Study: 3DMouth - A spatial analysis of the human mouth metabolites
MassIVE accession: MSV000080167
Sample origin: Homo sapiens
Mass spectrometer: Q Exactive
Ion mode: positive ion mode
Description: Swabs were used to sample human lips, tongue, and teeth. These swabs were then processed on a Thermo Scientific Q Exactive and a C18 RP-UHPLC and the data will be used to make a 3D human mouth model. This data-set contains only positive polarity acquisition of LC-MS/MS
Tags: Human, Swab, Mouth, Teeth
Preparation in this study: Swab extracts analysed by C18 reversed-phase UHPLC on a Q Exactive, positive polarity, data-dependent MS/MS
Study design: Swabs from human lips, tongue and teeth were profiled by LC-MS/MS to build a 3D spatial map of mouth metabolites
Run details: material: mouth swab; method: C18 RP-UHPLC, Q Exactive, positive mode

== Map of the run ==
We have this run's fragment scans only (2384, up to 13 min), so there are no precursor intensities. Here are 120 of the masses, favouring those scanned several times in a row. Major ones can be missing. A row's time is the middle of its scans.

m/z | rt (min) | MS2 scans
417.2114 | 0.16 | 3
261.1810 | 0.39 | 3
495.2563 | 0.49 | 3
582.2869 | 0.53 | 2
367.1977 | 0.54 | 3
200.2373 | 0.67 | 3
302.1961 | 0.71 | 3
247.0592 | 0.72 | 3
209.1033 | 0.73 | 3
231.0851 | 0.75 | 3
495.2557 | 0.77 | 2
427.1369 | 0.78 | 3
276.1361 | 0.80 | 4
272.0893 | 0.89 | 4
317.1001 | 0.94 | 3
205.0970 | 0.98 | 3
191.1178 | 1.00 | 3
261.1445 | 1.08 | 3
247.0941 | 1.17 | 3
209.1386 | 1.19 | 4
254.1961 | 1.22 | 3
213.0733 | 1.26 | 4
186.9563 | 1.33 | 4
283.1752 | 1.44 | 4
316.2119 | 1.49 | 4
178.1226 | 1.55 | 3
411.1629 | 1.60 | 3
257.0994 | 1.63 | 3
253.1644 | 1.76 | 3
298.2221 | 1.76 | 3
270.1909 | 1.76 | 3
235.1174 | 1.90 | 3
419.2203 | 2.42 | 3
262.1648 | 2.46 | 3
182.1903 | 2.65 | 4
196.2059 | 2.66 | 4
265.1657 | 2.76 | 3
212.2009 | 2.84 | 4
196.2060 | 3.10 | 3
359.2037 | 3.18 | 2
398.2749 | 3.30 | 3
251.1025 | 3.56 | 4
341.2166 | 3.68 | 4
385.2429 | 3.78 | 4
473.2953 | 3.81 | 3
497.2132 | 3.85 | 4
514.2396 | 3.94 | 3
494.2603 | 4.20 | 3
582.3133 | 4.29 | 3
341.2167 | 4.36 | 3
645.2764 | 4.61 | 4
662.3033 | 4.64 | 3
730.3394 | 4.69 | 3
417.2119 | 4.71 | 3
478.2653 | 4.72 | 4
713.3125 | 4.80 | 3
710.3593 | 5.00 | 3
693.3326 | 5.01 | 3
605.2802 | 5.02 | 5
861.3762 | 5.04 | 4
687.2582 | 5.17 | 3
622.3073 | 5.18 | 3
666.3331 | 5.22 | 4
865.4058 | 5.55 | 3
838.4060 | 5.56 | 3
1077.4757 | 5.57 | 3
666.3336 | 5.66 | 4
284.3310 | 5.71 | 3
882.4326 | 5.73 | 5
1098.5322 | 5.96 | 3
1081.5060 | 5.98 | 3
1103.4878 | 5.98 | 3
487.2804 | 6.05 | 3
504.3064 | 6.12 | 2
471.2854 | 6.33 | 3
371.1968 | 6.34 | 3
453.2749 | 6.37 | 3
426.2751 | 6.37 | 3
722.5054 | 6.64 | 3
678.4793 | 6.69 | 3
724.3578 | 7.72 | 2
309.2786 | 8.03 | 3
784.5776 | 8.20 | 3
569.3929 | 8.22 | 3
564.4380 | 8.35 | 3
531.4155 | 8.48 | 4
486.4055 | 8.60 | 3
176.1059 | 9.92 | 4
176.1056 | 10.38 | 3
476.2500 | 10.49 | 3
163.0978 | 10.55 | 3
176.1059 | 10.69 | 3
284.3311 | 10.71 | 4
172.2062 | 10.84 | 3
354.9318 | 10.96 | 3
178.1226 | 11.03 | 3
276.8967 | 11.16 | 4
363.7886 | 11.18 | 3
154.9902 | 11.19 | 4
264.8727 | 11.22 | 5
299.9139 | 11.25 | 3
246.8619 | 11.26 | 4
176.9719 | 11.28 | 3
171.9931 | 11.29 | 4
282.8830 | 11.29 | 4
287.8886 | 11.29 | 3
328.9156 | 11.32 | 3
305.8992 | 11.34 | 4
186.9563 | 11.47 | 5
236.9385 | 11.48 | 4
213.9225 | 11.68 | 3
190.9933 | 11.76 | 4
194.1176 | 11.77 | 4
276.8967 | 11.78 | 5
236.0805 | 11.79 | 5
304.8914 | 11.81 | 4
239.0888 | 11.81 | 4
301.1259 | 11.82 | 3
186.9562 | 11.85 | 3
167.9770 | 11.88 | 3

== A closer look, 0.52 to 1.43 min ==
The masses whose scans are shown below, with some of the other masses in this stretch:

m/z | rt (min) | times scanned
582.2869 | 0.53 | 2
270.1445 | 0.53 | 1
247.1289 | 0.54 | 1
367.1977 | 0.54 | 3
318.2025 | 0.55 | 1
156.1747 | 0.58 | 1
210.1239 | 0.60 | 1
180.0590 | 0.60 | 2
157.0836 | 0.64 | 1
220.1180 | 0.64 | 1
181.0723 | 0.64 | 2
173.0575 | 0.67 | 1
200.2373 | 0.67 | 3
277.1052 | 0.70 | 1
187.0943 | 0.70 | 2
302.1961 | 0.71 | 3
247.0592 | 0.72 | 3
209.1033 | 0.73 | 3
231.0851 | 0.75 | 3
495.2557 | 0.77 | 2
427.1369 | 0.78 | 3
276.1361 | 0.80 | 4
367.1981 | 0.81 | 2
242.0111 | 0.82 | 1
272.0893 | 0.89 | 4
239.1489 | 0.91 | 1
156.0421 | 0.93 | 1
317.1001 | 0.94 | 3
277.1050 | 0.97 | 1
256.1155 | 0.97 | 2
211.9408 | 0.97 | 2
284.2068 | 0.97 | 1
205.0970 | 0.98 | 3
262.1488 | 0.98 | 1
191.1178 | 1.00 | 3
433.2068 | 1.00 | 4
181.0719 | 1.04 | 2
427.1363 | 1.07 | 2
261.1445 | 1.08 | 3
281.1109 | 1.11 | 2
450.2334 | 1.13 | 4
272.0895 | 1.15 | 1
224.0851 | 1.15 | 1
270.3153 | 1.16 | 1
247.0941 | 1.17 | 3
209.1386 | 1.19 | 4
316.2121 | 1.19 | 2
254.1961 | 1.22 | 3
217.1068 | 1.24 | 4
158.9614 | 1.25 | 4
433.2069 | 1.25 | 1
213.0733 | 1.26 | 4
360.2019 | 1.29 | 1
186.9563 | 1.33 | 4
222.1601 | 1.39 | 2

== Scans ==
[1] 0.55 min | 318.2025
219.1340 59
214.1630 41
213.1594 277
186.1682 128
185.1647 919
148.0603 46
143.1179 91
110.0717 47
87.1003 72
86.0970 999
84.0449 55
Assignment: Tentatively Ile-Ser-Val, CCC(C)C(N)C(=O)NC(CO)C(=O)NC(C(=O)O)C(C)C or a related isomer (C14H27N3O5, [M+H]+). Class: Polypeptides.
Peaks: 84.0449: C4H6NO+ | 86.0970: C5H12N+ | 110.0717: C5H8N3+ | 143.1179: C7H15N2O+ | 148.0603: C5H10NO4+ | 185.1647: C10H21N2O+ | 213.1594: C11H21N2O2+ | 219.1340: C9H19N2O4+ loss of C5H9NO

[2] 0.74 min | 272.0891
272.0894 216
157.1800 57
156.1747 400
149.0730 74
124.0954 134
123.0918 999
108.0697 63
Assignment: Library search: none. No confident formula. By mass alone: 123.0918 C7H11N2+.

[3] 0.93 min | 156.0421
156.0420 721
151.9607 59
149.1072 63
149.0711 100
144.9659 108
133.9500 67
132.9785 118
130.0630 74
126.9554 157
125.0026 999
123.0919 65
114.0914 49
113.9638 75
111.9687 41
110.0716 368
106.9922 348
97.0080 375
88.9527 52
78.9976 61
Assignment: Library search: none. No confident formula.

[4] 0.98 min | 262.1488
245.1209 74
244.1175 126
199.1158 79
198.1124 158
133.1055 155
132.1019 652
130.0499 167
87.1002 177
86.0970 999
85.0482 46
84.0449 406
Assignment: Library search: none. Formula candidates: C12H24NO3S+, score 0.44. By mass alone: 130.0499 C5H8NO3+, 86.0970 C5H12N+, 84.0449 C4H6NO+.

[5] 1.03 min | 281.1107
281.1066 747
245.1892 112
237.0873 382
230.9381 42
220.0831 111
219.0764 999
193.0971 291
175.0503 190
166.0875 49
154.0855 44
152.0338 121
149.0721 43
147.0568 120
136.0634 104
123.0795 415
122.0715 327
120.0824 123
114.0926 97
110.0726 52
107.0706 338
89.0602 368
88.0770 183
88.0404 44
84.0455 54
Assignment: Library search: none. No confident formula. By mass alone: 114.0926 C6H12NO+, 107.0706 C4H11O3+, 89.0602 C4H9O2+, 84.0455 C4H6NO+.

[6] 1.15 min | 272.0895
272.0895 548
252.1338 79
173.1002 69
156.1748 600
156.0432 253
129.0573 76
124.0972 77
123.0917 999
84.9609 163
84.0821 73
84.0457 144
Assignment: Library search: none. No confident formula. By mass alone: 123.0917 C7H11N2+.

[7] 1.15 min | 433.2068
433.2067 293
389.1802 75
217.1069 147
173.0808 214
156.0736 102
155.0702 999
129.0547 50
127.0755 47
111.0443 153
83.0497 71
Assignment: Tentatively 1,4,7,14,17,20-hexaoxacyclohexacosane-8,13,21,26-tetrone, O=C1CCCCC(=O)OCCOCCOC(=O)CCCCC(=O)OCCOCCO1 (C20H32O10, [M+H]+). Class: Carboxylic acids and derivatives.
Candidates for C20H32O10 [M+H]+, with the chance of each: 1,4,7,14,17,20-hexaoxacyclohexacosane-8,13,21,26-tetrone, O=C1CCCCC(=O)OCCOCCOC(=O)CCCCC(=O)OCCOCCO1: 0.67 | not listed: 0.33
Peaks: 83.0497: C5H7O+ | 111.0443: C6H7O2+ | 127.0755: C7H11O2+ | 129.0547: C6H9O3+ | 217.1069: C10H17O5+ | 389.1802: C18H29O9+ loss of C2H4O | 433.2067: C20H33O10+ precursor

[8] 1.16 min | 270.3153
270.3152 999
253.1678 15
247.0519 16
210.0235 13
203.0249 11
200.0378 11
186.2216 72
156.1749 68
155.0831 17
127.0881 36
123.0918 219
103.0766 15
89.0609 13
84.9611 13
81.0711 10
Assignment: Tentative composition C18H40N+.

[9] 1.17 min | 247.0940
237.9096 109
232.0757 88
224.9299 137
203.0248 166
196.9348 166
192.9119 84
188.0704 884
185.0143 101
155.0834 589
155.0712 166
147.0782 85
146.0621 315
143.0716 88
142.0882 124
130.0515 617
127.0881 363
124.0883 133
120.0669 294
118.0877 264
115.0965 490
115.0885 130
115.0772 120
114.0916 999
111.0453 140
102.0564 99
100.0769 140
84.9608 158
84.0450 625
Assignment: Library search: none. No confident formula. By mass alone: 143.0716 C7H11O3+, 111.0453 C6H7O2+, 100.0769 C5H10NO+, 84.0450 C4H6NO+.

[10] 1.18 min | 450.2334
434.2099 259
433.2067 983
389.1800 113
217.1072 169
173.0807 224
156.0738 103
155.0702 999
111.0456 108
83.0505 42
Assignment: Likely 1,4,7,14,17,20-hexaoxacyclohexacosane-8,13,21,26-tetrone, O=C1CCCCC(=O)OCCOCCOC(=O)CCCCC(=O)OCCOCCO1 (C20H32O10, [M+NH4]+). Class: Carboxylic acids and derivatives.
Candidates for C20H32O10 [M+NH4]+, with the chance of each: 1,4,7,14,17,20-hexaoxacyclohexacosane-8,13,21,26-tetrone, O=C1CCCCC(=O)OCCOCCOC(=O)CCCCC(=O)OCCOCCO1: 0.74 | not listed: 0.26
Peaks: 217.1072: C10H17O5+ | 389.1800: C18H29O9+ loss of C2H7NO | 433.2067: C20H33O10+ loss of NH3

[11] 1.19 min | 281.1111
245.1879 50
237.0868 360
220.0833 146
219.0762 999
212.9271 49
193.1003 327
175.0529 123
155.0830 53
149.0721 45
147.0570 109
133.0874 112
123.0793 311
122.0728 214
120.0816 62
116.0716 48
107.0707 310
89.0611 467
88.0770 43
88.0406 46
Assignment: Tentative composition C13H17N2O5+. A better scan would help confirm this.
Candidates for C13H18N2O6 [M+H-H2O]+, with the chance of each: Cc1ccc(NC(=O)OCCO)cc1NC(=O)OCCO: 0.16 | not listed: 0.84
Peaks: 107.0707: C4H11O3+ | 116.0716: C5H10NO2+ | 120.0816: C8H10N+ | 122.0728: C8H10O+• | 149.0721: C8H9N2O+ | 219.0762: C11H11N2O3+ loss of C2H6O2 | 237.0868: C11H13N2O4+ loss of C2H4O

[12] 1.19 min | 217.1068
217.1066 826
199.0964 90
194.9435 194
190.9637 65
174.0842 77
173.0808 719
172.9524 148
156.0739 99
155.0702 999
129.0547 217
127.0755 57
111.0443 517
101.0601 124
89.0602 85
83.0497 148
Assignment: Tentatively Lactone G (AA-DEG), O=C1CCCCC(=O)OCCOCCO1 (C10H16O5, [M+H]+).
Candidates for C10H16O5 [M+H]+, with the chance of each: Lactone G (AA-DEG), O=C1CCCCC(=O)OCCOCCO1: 0.62 | not listed: 0.38
Peaks: 83.0497: C5H7O+ | 89.0602: C4H9O2+ | 101.0601: C5H9O2+ | 111.0443: C6H7O2+ | 127.0755: C7H11O2+ loss of C3H6O3 | 129.0547: C6H9O3+ loss of C4H8O2 | 199.0964: C10H15O4+ loss of H2O | 217.1066: C10H17O5+ precursor

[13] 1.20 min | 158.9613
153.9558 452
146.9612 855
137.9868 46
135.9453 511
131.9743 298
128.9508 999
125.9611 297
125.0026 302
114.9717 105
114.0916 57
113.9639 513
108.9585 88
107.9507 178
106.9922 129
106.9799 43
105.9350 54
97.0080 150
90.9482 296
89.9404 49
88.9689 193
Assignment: Likely salt cluster ion.

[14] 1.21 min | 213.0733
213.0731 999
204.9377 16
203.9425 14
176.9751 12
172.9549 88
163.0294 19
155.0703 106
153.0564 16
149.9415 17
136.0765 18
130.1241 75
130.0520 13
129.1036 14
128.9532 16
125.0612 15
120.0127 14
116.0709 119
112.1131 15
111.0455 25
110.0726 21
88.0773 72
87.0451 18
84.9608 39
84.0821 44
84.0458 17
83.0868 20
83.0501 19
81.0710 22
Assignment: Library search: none. No confident formula. By mass alone: 87.0451 C4H7O2+, 83.0868 C6H11+, 83.0501 C5H7O+, 81.0710 C6H9+.

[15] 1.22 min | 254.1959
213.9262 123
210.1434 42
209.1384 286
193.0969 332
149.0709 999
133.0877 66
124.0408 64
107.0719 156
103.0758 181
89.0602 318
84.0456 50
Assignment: Tentative composition C11H28NO5+. A better scan would help confirm this. Much of the strong signal is not assigned to this ion.

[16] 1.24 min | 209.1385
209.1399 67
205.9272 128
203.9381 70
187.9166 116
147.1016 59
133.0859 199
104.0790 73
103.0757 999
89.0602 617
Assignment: Likely COCCOCCOCCOCCO (C9H20O5, [M+H]+). Class: Organooxygen compounds.
Candidates for C9H20O5 [M+H]+, with the chance of each: COCCOCCOCCOCCO: 0.73 | not listed: 0.27
Peaks: 89.0602: C4H9O2+ | 103.0757: C5H11O2+ from *CCOCCOC | 147.1016: C7H15O3+ from *CCOCCOCCOC | 209.1399: C9H21O5+ precursor

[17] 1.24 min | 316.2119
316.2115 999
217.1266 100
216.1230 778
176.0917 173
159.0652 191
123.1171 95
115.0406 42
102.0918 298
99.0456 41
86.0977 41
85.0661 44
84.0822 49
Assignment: Tentatively COC(=O)CCC(=O)OCCN1C(C)(C)CC(O)CC1(C)C (C16H29NO5, [M+H]+).
Candidates for C16H29NO5 [M+H]+, with the chance of each: COC(=O)CCC(=O)OCCN1C(C)(C)CC(O)CC1(C)C: 0.64 | C=C(CC(=O)OC)OOCCN1C(C)(C)CC(O)CC1(C)C: 0.06 | COC(=O)CCC(=O)OCCN1C(C)(C)CCC(O)C1(C)C: 0.03 | not listed: 0.27
Peaks: 102.0918: C5H12NO+ | 123.1171: C9H15+ | 159.0652: C7H11O4+ | 176.0917: C7H14NO4+ | 216.1230: C10H18NO4+ | 316.2115: C16H30NO5+ precursor

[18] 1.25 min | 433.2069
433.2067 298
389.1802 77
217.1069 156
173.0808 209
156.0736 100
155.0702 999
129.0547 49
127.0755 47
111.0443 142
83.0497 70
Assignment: Tentatively 1,4,7,14,17,20-hexaoxacyclohexacosane-8,13,21,26-tetrone, O=C1CCCCC(=O)OCCOCCOC(=O)CCCCC(=O)OCCOCCO1 (C20H32O10, [M+H]+). Class: Carboxylic acids and derivatives.
Candidates for C20H32O10 [M+H]+, with the chance of each: 1,4,7,14,17,20-hexaoxacyclohexacosane-8,13,21,26-tetrone, O=C1CCCCC(=O)OCCOCCOC(=O)CCCCC(=O)OCCOCCO1: 0.67 | not listed: 0.33
Peaks: 83.0497: C5H7O+ | 111.0443: C6H7O2+ | 127.0755: C7H11O2+ | 129.0547: C6H9O3+ | 217.1069: C10H17O5+ | 389.1802: C18H29O9+ loss of C2H4O | 433.2067: C20H33O10+ precursor

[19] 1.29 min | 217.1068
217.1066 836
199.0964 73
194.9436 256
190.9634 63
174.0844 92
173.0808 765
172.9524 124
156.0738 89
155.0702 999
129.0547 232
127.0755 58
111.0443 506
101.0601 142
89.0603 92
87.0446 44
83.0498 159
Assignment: Tentatively Lactone G (AA-DEG), O=C1CCCCC(=O)OCCOCCO1 (C10H16O5, [M+H]+).
Candidates for C10H16O5 [M+H]+, with the chance of each: Lactone G (AA-DEG), O=C1CCCCC(=O)OCCOCCO1: 0.62 | not listed: 0.38
Peaks: 83.0498: C5H7O+ | 87.0446: C4H7O2+ | 89.0603: C4H9O2+ | 101.0601: C5H9O2+ | 111.0443: C6H7O2+ | 127.0755: C7H11O2+ loss of C3H6O3 | 129.0547: C6H9O3+ loss of C4H8O2 | 199.0964: C10H15O4+ loss of H2O | 217.1066: C10H17O5+ precursor

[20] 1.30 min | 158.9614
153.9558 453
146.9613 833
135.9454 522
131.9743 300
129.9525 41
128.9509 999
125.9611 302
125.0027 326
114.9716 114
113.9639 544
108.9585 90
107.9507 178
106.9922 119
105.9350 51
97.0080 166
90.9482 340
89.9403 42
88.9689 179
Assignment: Likely salt cluster ion.

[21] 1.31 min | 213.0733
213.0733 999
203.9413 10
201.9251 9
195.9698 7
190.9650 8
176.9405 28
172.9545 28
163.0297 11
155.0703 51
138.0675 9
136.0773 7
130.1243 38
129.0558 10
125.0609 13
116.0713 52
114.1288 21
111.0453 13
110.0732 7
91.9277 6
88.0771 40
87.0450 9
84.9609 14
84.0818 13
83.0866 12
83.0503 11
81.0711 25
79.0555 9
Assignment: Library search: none. No confident formula. By mass alone: 129.0558 C6H9O3+, 87.0450 C4H7O2+, 83.0866 C6H11+, 83.0503 C5H7O+, 81.0711 C6H9+.

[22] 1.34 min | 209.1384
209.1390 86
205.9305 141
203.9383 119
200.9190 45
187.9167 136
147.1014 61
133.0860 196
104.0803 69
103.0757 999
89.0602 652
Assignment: Likely COCCOCCOCCOCCO (C9H20O5, [M+H]+). Class: Organooxygen compounds.
Candidates for C9H20O5 [M+H]+, with the chance of each: COCCOCCOCCOCCO: 0.73 | not listed: 0.27
Peaks: 89.0602: C4H9O2+ | 103.0757: C5H11O2+ from *CCOCCOC | 147.1014: C7H15O3+ from *CCOCCOCCOC | 209.1390: C9H21O5+ precursor

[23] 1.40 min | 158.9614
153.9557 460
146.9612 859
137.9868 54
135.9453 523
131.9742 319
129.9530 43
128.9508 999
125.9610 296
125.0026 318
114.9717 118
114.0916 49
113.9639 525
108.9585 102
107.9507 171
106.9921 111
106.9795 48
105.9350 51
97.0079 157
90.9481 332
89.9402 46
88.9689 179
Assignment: Likely salt cluster ion.

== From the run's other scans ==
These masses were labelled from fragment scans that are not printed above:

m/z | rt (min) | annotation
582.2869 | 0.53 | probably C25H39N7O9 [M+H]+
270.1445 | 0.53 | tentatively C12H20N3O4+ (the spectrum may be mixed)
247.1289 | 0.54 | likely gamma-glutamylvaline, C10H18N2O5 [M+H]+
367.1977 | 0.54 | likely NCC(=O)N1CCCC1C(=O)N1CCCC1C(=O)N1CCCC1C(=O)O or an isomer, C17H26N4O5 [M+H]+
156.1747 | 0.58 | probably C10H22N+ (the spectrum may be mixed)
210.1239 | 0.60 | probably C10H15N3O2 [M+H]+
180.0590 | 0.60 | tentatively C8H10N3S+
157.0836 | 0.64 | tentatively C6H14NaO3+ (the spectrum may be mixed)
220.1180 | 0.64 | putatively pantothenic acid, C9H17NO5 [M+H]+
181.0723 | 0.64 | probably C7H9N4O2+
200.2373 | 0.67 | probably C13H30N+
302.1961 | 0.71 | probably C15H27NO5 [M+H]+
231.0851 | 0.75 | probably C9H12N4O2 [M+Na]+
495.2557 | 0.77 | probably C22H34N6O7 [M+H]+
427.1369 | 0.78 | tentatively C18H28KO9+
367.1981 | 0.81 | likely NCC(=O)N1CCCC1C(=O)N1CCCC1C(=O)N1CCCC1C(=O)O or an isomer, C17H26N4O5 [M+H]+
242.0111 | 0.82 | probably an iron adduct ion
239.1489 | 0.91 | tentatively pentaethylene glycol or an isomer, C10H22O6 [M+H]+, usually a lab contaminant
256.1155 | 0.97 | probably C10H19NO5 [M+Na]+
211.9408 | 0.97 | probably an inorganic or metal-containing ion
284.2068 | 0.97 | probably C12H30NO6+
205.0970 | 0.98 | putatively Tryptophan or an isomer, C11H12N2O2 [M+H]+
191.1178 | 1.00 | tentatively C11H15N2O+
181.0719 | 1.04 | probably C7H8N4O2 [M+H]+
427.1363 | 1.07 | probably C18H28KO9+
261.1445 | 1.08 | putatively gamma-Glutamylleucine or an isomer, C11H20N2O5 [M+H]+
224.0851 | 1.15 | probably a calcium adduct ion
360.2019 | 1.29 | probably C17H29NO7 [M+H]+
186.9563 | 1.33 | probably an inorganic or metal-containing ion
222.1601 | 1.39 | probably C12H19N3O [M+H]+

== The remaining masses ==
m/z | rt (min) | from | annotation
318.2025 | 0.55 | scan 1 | tentatively Ile-Ser-Val or an isomer, C14H27N3O5 [M+H]+
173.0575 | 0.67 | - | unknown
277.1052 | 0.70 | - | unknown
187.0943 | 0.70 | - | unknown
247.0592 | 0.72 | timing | probably [M+K]+ of the molecule that gives 231.0851 (C9H12N4O2)
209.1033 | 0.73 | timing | probably [M+H]+ of the molecule that gives 231.0851 (C9H12N4O2)
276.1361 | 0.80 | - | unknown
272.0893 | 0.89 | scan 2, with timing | probably [M+K]+ of the molecule that gives 256.1155 (C10H19NO5)
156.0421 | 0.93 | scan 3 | unknown
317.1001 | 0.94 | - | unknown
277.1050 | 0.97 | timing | probably [M+K]+ of the molecule that gives 239.1489 (tentatively pentaethylene glycol or an isomer), usually a lab contaminant
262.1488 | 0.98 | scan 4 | unknown
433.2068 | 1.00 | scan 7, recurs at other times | tentatively 1,4,7,14,17,20-hexaoxacyclohexacosane-8,13,21,26-tetrone, C20H32O10 [M+H]+, usually a lab contaminant (perhaps background, or a peak's tail)
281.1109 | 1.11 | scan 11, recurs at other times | tentatively C13H17N2O5+ (perhaps background, or a peak's tail)
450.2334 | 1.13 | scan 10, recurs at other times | likely 1,4,7,14,17,20-hexaoxacyclohexacosane-8,13,21,26-tetrone, C20H32O10 [M+NH4]+, usually a lab contaminant (perhaps background, or a peak's tail)
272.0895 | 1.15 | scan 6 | unknown
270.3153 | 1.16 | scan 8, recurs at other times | tentatively C18H40N+ (perhaps background, or a peak's tail)
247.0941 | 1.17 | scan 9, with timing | probably [M+K]+ of the molecule that gives 209.1386 (likely COCCOCCOCCOCCO), usually a lab contaminant
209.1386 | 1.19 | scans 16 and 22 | likely COCCOCCOCCOCCO, C9H20O5 [M+H]+, usually a lab contaminant
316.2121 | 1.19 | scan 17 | tentatively COC(=O)CCC(=O)OCCN1C(C)(C)CC(O)CC1(C)C, C16H29NO5 [M+H]+, usually a lab contaminant
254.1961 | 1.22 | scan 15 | tentatively C11H28NO5+ (the spectrum may be mixed)
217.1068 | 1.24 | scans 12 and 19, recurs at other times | tentatively Lactone G (AA-DEG), C10H16O5 [M+H]+, usually a lab contaminant (perhaps background, or a peak's tail)
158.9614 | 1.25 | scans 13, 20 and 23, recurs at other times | probably a salt cluster ion (perhaps background, or a peak's tail)
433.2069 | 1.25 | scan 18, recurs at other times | tentatively 1,4,7,14,17,20-hexaoxacyclohexacosane-8,13,21,26-tetrone, C20H32O10 [M+H]+, usually a lab contaminant (perhaps background, or a peak's tail)
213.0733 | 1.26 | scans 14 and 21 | unknown

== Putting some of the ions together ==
- At 0.75 min, 3 masses probably come from one molecule, C9H12N4O2: 231.0851 [M+Na]+, 209.1033 [M+H]+ and 247.0592 [M+K]+.
- At 0.91 min, 2 masses probably come from one molecule, tentatively pentaethylene glycol or an isomer (C10H22O6), usually a lab contaminant: 239.1489 [M+H]+ and 277.1050 [M+K]+.
- At 0.97 min, 2 masses probably come from one molecule, C10H19NO5: 256.1155 [M+Na]+ and 272.0893 [M+K]+.
- At 1.19 min, 2 masses probably come from one molecule, likely COCCOCCOCCOCCO (C9H20O5), usually a lab contaminant: 209.1386 [M+H]+ and 247.0941 [M+K]+.